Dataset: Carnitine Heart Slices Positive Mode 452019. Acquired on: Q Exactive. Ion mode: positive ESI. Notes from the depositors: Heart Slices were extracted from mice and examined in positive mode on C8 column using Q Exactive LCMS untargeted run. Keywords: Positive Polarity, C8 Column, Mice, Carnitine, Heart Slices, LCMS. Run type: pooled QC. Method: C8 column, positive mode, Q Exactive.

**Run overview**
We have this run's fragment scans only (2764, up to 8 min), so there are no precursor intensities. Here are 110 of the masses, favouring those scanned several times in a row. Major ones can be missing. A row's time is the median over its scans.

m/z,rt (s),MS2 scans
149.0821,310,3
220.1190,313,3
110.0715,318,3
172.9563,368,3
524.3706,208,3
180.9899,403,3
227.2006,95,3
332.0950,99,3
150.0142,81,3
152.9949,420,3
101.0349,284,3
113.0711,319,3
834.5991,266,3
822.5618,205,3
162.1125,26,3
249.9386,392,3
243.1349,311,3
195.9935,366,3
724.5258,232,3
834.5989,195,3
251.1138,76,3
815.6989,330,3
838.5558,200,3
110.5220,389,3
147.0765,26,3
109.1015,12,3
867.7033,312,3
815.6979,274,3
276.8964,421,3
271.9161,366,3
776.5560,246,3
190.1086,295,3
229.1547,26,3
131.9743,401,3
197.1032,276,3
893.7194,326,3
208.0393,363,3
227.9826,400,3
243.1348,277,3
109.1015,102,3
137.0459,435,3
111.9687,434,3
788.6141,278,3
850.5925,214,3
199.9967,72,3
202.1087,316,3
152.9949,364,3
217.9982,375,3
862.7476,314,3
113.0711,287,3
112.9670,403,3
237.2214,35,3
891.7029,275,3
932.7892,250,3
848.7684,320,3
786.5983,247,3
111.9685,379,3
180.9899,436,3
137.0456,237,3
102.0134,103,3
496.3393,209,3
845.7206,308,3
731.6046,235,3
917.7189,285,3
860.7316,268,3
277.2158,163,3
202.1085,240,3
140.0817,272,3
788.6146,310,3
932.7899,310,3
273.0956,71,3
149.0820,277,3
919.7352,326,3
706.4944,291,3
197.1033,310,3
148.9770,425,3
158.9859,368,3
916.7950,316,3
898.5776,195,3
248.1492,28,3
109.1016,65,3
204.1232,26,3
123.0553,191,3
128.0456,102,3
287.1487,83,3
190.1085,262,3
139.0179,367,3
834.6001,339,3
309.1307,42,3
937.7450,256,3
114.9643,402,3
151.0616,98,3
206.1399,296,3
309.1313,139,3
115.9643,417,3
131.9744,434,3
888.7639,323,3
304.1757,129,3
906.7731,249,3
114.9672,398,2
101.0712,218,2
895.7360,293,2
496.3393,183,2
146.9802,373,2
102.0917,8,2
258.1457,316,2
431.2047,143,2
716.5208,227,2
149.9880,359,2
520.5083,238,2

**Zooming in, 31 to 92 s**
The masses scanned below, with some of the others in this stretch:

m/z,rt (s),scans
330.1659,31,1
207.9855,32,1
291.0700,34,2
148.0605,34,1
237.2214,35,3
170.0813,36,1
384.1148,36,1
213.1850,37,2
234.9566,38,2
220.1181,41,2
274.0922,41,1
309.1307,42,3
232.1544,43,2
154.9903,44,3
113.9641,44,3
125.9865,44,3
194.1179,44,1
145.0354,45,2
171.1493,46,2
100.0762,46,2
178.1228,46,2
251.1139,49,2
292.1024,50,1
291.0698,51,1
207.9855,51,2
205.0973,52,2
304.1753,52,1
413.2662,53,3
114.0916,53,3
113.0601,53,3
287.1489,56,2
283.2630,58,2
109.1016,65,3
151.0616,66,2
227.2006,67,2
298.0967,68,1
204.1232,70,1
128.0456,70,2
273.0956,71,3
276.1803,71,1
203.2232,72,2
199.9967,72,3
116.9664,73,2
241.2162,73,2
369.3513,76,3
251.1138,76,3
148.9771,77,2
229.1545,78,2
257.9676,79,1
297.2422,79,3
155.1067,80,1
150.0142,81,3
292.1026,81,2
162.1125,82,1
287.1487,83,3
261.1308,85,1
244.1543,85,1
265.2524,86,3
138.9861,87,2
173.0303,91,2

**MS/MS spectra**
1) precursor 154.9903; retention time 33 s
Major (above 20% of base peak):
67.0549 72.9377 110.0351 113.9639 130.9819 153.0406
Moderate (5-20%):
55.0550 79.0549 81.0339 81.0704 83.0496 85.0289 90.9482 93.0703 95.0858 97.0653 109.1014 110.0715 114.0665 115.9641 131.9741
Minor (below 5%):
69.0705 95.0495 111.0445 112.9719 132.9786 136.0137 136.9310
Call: Probably not a sample metabolite as such: iron adduct ion, FeC4H7N2O+. A better scan would help confirm this.

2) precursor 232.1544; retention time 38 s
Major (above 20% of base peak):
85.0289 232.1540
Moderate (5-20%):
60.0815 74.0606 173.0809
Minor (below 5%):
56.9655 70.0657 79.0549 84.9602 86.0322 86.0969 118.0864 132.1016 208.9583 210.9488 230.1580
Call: [M+H]+ of CAR 4:0, C11H21NO4 (rule-based lipid annotation).
Peak formulas, by exact mass: 60.0815 C3H10N+; 74.0606 C3H8NO+; 85.0289 C4H5O2+; 173.0809 C8H13O4+ loss of C3H9N; 232.1540 precursor

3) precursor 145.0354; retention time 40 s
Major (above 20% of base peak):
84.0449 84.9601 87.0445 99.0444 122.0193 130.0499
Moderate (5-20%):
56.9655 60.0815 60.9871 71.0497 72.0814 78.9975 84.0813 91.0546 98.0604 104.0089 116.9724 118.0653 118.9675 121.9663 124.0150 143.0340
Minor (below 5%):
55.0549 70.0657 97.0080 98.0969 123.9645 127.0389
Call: Small ions: 99.0444 C5H7O2+, 87.0445 C4H7O2+.

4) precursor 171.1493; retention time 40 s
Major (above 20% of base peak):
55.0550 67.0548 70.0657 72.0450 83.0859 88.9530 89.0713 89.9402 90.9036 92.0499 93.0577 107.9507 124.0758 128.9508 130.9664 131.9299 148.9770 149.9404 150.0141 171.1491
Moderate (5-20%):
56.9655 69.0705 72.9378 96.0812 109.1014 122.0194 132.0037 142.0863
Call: Ion formula probably C9H19N2O+. The call may need more than this one scan. Much of the strong signal is not assigned to this ion.

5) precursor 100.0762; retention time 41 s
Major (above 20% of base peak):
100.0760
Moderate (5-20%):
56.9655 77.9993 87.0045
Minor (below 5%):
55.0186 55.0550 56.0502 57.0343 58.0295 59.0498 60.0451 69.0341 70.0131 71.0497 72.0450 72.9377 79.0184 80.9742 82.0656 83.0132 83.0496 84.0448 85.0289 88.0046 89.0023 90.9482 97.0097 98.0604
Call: Likely formula C5H9NO ([M+H]+, ion C5H10NO+).

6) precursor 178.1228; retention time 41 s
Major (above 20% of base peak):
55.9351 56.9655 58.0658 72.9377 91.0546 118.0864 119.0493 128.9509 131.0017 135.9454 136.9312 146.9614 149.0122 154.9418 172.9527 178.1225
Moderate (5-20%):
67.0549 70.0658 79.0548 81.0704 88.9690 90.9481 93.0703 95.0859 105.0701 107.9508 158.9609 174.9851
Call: The ion is C11H16NO+. A better scan would help confirm this. Much of the strong signal is not assigned to this ion.

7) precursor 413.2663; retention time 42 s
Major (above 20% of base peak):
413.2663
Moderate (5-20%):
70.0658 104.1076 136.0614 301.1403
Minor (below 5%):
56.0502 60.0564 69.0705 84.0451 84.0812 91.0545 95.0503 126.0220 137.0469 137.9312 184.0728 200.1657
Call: Small ions: 104.1076 C5H14NO+, 91.0545 C7H7+, 84.0812 C5H10N+, 84.0451 C4H6NO+, 70.0658 C4H8N+, 69.0705 C5H9+, 56.0502 C3H6N+. Often a marker: 104.1076 (choline), 91.0545 (benzyl or tropylium), 84.0812 (lysine or pipecolate immonium); isomers are possible.

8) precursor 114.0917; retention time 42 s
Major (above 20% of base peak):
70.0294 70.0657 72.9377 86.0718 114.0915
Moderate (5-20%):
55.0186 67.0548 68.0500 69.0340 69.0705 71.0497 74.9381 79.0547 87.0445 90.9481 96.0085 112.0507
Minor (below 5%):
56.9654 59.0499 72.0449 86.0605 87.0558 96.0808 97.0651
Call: Likely formula C6H11NO ([M+H]+, ion C6H12NO+).

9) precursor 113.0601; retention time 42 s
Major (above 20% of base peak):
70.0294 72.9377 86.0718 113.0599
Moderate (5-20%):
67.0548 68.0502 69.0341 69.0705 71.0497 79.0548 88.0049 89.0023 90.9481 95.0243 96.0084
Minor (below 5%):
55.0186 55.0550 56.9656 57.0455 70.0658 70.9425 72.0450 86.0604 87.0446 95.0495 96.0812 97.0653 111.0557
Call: The ion is C6H9O2+. May be an in-source fragment. Much of the strong signal is not assigned to this ion.

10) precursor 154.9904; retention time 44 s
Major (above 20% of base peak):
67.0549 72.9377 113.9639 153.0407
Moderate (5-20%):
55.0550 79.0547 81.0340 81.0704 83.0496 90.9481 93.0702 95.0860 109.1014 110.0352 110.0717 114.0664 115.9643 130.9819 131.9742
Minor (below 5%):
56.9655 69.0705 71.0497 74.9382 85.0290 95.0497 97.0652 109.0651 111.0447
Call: Probably not a sample metabolite as such: iron adduct ion, FeC4H7N2O+.

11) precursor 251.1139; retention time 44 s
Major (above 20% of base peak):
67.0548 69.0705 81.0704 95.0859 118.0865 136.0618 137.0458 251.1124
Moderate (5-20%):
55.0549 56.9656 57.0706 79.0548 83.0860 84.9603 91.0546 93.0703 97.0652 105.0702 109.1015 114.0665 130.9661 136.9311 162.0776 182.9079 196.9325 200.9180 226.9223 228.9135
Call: Small ions: 118.0865 C5H12NO2+, 114.0665 C4H8N3O+, 109.1015 C8H13+, 105.0702 C8H9+, 97.0652 C6H9O+, 95.0859 C7H11+, 93.0703 C7H9+, 91.0546 C7H7+, 83.0860 C6H11+, 81.0704 C6H9+, 69.0705 C5H9+, 67.0548 C5H7+, 57.0706 C4H9+, 55.0549 C4H7+.

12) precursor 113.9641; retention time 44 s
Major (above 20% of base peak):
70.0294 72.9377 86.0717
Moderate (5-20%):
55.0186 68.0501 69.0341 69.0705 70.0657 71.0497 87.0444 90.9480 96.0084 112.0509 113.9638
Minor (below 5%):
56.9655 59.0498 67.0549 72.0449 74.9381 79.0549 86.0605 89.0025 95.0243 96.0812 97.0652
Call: No annotation.

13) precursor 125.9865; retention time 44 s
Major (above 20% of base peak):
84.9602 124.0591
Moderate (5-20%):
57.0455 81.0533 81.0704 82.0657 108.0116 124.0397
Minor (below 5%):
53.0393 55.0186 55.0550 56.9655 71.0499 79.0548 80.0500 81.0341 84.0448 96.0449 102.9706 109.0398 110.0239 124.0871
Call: No annotation.

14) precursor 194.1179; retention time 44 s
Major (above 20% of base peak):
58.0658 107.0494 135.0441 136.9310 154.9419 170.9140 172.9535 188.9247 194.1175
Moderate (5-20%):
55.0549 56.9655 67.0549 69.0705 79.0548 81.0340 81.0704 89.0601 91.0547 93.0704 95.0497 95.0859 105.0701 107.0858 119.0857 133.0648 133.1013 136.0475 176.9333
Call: Likely formula C11H15NO2 ([M+H]+, ion C11H16NO2+).
Peak formulas, by exact mass: 55.0549 C4H7+; 58.0658 C3H8N+; 67.0549 C5H7+; 69.0705 C5H9+; 79.0548 C6H7+; 81.0340 C5H5O+; 81.0704 C6H9+; 91.0547 C7H7+; 93.0704 C7H9+; 95.0497 C6H7O+ loss of C5H9NO; 95.0859 C7H11+ loss of C4H5NO2; 105.0701 C8H9+ loss of C3H7NO2; 107.0494 C7H7O+ loss of C4H9NO; 107.0858 C8H11+ loss of C3H5NO2; 119.0857 C9H11+ loss of C2H5NO2; 133.0648 C9H9O+ loss of C2H7NO; 133.1013 C10H13+ loss of CH3NO2; 135.0441 C8H7O2+ loss of C3H9N; 194.1175 precursor

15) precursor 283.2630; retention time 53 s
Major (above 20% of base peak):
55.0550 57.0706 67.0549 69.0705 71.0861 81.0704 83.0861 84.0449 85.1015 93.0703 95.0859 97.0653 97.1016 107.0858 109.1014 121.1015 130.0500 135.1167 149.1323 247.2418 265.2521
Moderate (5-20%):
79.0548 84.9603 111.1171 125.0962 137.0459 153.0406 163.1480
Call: The ion is C18H35O2+.
Peak formulas, by exact mass: 55.0550 C4H7+; 57.0706 C4H9+; 67.0549 C5H7+; 69.0705 C5H9+; 71.0861 C5H11+; 79.0548 C6H7+; 81.0704 C6H9+; 83.0861 C6H11+; 85.1015 C6H13+; 93.0703 C7H9+; 95.0859 C7H11+; 97.0653 C6H9O+; 97.1016 C7H13+; 107.0858 C8H11+; 109.1014 C8H13+; 111.1171 C8H15+; 121.1015 C9H13+; 125.0962 C8H13O+; 135.1167 C10H15+; 149.1323 C11H17+; 247.2418 C18H31+ loss of 2 H2O; 265.2521 C18H33O+ loss of H2O

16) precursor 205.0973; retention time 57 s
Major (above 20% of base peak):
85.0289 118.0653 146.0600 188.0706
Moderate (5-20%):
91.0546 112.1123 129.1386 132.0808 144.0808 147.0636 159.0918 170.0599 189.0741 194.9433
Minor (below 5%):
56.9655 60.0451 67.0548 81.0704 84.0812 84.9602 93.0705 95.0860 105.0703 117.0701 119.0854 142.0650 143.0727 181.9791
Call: Formula C11H12N2O2, ion [M+H]+. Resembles Tryptophan (c1ccc2c(CC(N)C(=O)O)c[nH]c2c1) but not peak for peak; possibly an isomer. The isomer O=C(O)CNCc1c[nH]c2ccccc12 fits about as well. (Organoheterocyclic compounds > Indoles and derivatives).
Peak formulas, by exact mass: 91.0546 C7H7+; 117.0701 C9H9+ loss of C2H4N2O2; 118.0653 C8H8N+ loss of C3H5NO2; 132.0808 C9H10N+ loss of C2H3NO2; 142.0650 C10H8N+ loss of CH5NO2; 144.0808 C10H10N+ loss of CH3NO2; 146.0600 C9H8NO+ loss of C2H5NO; 159.0918 C10H11N2+ loss of CH2O2; 170.0599 C11H8NO+ loss of H2O + NH3; 188.0706 C11H10NO2+ loss of NH3

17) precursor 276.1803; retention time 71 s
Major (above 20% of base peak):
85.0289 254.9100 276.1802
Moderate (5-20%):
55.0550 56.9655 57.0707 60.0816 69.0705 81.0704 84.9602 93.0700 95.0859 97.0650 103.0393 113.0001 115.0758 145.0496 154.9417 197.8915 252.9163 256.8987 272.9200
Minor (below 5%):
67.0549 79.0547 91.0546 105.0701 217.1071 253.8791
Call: Fragments are those of a acylcarnitine. Mass fits CAR 6:0;O, C13H25NO5, as [M+H]+.
Peak formulas, by exact mass: 55.0550 C4H7+; 57.0707 C4H9+; 60.0816 C3H10N+; 67.0549 C5H7+; 69.0705 C5H9+; 79.0547 C6H7+; 81.0704 C6H9+; 85.0289 C4H5O2+; 91.0546 C7H7+; 93.0700 C7H9+; 95.0859 C7H11+; 97.0650 C6H9O+; 103.0393 C4H7O3+; 105.0701 C8H9+; 115.0758 C6H11O2+; 145.0496 C6H9O4+; 217.1071 C10H17O5+ loss of C3H9N; 276.1802 precursor

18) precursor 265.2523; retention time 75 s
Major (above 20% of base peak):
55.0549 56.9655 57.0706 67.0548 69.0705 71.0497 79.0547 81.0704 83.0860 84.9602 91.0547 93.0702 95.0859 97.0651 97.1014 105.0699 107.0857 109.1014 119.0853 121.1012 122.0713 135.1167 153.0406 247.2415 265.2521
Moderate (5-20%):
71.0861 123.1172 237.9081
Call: The ion is C18H33O+. Likely class: Fatty Acyls.
Peak formulas, by exact mass: 55.0549 C4H7+; 57.0706 C4H9+; 67.0548 C5H7+; 69.0705 C5H9+; 71.0497 C4H7O+; 71.0861 C5H11+; 79.0547 C6H7+; 81.0704 C6H9+; 83.0860 C6H11+; 91.0547 C7H7+; 93.0702 C7H9+; 95.0859 C7H11+; 97.0651 C6H9O+; 97.1014 C7H13+; 105.0699 C8H9+; 107.0857 C8H11+; 109.1014 C8H13+; 119.0853 C9H11+; 121.1012 C9H13+; 123.1172 C9H15+; 135.1167 C10H15+; 265.2521 precursor

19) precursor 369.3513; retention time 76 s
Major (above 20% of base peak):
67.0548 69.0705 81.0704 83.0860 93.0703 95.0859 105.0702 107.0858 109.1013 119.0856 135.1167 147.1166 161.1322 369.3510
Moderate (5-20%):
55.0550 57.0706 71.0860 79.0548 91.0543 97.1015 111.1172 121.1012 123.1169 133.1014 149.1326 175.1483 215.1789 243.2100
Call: The ion is C27H45+.
Peak formulas, by exact mass: 55.0550 C4H7+; 57.0706 C4H9+; 67.0548 C5H7+; 69.0705 C5H9+; 71.0860 C5H11+; 79.0548 C6H7+; 81.0704 C6H9+; 83.0860 C6H11+; 91.0543 C7H7+; 93.0703 C7H9+; 95.0859 C7H11+; 97.1015 C7H13+; 105.0702 C8H9+; 107.0858 C8H11+; 109.1013 C8H13+; 111.1172 C8H15+; 119.0856 C9H11+; 121.1012 C9H13+; 123.1169 C9H15+; 133.1014 C10H13+; 135.1167 C10H15+; 147.1166 C11H15+; 149.1326 C11H17+; 161.1322 C12H17+; 175.1483 C13H19+; 369.3510 precursor

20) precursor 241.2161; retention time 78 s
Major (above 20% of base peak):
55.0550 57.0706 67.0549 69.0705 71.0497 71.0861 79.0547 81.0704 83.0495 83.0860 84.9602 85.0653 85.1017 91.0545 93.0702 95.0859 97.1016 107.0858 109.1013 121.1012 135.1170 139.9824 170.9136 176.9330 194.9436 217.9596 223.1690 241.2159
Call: The ion is C15H29O2+.
Peak formulas, by exact mass: 55.0550 C4H7+; 57.0706 C4H9+; 67.0549 C5H7+; 69.0705 C5H9+; 71.0497 C4H7O+; 71.0861 C5H11+; 79.0547 C6H7+; 81.0704 C6H9+; 83.0495 C5H7O+; 83.0860 C6H11+; 85.0653 C5H9O+; 85.1017 C6H13+; 91.0545 C7H7+; 93.0702 C7H9+; 95.0859 C7H11+; 97.1016 C7H13+; 107.0858 C8H11+; 109.1013 C8H13+; 121.1012 C9H13+; 241.2159 precursor

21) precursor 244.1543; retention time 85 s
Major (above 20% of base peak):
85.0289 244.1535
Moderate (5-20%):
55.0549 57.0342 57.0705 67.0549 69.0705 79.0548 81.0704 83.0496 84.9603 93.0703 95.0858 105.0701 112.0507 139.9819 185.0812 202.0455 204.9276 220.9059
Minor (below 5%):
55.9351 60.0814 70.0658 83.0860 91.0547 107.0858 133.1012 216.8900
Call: CAR 5:1, C12H21NO4, [M+H]+; acylcarnitine by its class-specific fragments.
Peak formulas, by exact mass: 55.0549 C4H7+; 57.0342 C3H5O+; 57.0705 C4H9+; 60.0814 C3H10N+; 67.0549 C5H7+; 69.0705 C5H9+; 79.0548 C6H7+; 81.0704 C6H9+; 83.0496 C5H7O+; 85.0289 C4H5O2+; 91.0547 C7H7+; 93.0703 C7H9+; 95.0858 C7H11+; 105.0701 C8H9+; 107.0858 C8H11+; 185.0812 C9H13O4+ loss of C3H9N; 244.1535 precursor

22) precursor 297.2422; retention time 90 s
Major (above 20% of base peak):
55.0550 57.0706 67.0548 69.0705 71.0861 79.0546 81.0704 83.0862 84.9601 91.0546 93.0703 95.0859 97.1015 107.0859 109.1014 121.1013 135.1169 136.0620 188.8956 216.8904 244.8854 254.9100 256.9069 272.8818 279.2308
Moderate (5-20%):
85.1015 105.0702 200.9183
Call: The ion is C18H33O3+.
Peak formulas, by exact mass: 55.0550 C4H7+; 57.0706 C4H9+; 67.0548 C5H7+; 69.0705 C5H9+; 71.0861 C5H11+; 79.0546 C6H7+; 81.0704 C6H9+; 83.0862 C6H11+; 85.1015 C6H13+; 91.0546 C7H7+; 93.0703 C7H9+; 95.0859 C7H11+; 97.1015 C7H13+; 105.0702 C8H9+; 107.0859 C8H11+; 109.1014 C8H13+; 121.1013 C9H13+; 135.1169 C10H15+

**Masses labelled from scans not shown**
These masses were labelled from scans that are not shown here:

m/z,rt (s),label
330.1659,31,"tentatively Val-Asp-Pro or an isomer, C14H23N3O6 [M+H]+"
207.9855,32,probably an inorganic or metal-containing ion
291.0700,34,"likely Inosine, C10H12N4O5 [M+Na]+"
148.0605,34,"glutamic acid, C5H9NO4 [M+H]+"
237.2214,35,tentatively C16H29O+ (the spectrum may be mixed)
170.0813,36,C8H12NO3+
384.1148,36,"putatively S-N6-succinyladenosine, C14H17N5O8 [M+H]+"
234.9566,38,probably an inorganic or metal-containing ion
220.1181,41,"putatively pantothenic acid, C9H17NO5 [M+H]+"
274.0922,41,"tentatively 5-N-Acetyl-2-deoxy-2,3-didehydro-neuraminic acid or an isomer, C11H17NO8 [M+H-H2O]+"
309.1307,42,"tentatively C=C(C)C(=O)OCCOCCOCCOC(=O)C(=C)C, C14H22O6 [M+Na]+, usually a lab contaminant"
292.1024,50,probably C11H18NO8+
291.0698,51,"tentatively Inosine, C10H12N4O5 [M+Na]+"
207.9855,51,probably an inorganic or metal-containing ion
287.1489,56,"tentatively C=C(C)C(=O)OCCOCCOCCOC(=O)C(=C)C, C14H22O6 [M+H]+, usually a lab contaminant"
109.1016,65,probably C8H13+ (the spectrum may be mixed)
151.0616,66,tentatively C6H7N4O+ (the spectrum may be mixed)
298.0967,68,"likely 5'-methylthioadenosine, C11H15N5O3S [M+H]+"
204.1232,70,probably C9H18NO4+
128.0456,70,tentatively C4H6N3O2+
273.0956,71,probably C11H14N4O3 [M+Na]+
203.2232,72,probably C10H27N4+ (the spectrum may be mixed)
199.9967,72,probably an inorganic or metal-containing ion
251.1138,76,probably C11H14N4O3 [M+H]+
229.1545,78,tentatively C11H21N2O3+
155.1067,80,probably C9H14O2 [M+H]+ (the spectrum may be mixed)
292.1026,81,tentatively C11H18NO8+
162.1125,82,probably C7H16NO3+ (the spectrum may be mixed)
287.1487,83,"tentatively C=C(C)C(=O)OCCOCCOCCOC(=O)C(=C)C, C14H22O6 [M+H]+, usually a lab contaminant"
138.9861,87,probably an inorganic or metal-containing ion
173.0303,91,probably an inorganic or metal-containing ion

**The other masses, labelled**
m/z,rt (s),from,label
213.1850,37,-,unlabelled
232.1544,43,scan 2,"CAR 4:0, C11H21NO4 [M+H]+"
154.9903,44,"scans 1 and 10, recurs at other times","probably an iron adduct ion (perhaps background, or a peak's tail)"
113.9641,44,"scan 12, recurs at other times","unlabelled (perhaps background, or a peak's tail)"
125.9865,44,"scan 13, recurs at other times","unlabelled (perhaps background, or a peak's tail)"
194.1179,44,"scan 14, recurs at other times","probably C11H15NO2 [M+H]+ (perhaps background, or a peak's tail)"
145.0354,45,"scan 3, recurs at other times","unlabelled (perhaps background, or a peak's tail)"
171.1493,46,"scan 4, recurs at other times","tentatively C9H19N2O+ (the spectrum may be mixed) (perhaps background, or a peak's tail)"
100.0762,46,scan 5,probably C5H9NO [M+H]+
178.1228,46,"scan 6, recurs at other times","probably C11H16NO+ (the spectrum may be mixed) (perhaps background, or a peak's tail)"
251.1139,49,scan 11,unlabelled
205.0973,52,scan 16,"tentatively Tryptophan or an isomer, C11H12N2O2 [M+H]+"
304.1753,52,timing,"probably [M+NH4]+ of the molecule that gives 287.1489 (tentatively C=C(C)C(=O)OCCOCCOCCOC(=O)C(=C)C), usually a lab contaminant"
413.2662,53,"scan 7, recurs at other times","unlabelled (perhaps background, or a peak's tail)"
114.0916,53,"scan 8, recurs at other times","probably C6H11NO [M+H]+ (perhaps background, or a peak's tail)"
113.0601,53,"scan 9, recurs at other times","probably C6H9O2+ (the spectrum may be mixed) (perhaps background, or a peak's tail)"
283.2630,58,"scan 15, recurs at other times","C18H35O2+ (perhaps background, or a peak's tail)"
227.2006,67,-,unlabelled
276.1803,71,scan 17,"CAR 6:0;O, C13H25NO5 [M+H]+"
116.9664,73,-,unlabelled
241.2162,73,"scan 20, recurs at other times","C15H29O2+ (perhaps background, or a peak's tail)"
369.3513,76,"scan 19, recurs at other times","C27H45+ (perhaps background, or a peak's tail)"
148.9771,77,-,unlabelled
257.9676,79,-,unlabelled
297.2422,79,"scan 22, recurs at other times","C18H33O3+ (perhaps background, or a peak's tail)"
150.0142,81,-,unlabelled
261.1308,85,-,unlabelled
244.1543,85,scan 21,"CAR 5:1, C12H21NO4 [M+H]+"
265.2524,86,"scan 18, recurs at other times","C18H33O+ (perhaps background, or a peak's tail)"

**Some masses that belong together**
- At 56 s, 2 masses probably come from one molecule, tentatively C=C(C)C(=O)OCCOCCOCCOC(=O)C(=C)C (C14H22O6), usually a lab contaminant: 287.1489 [M+H]+ and 304.1753 [M+NH4]+.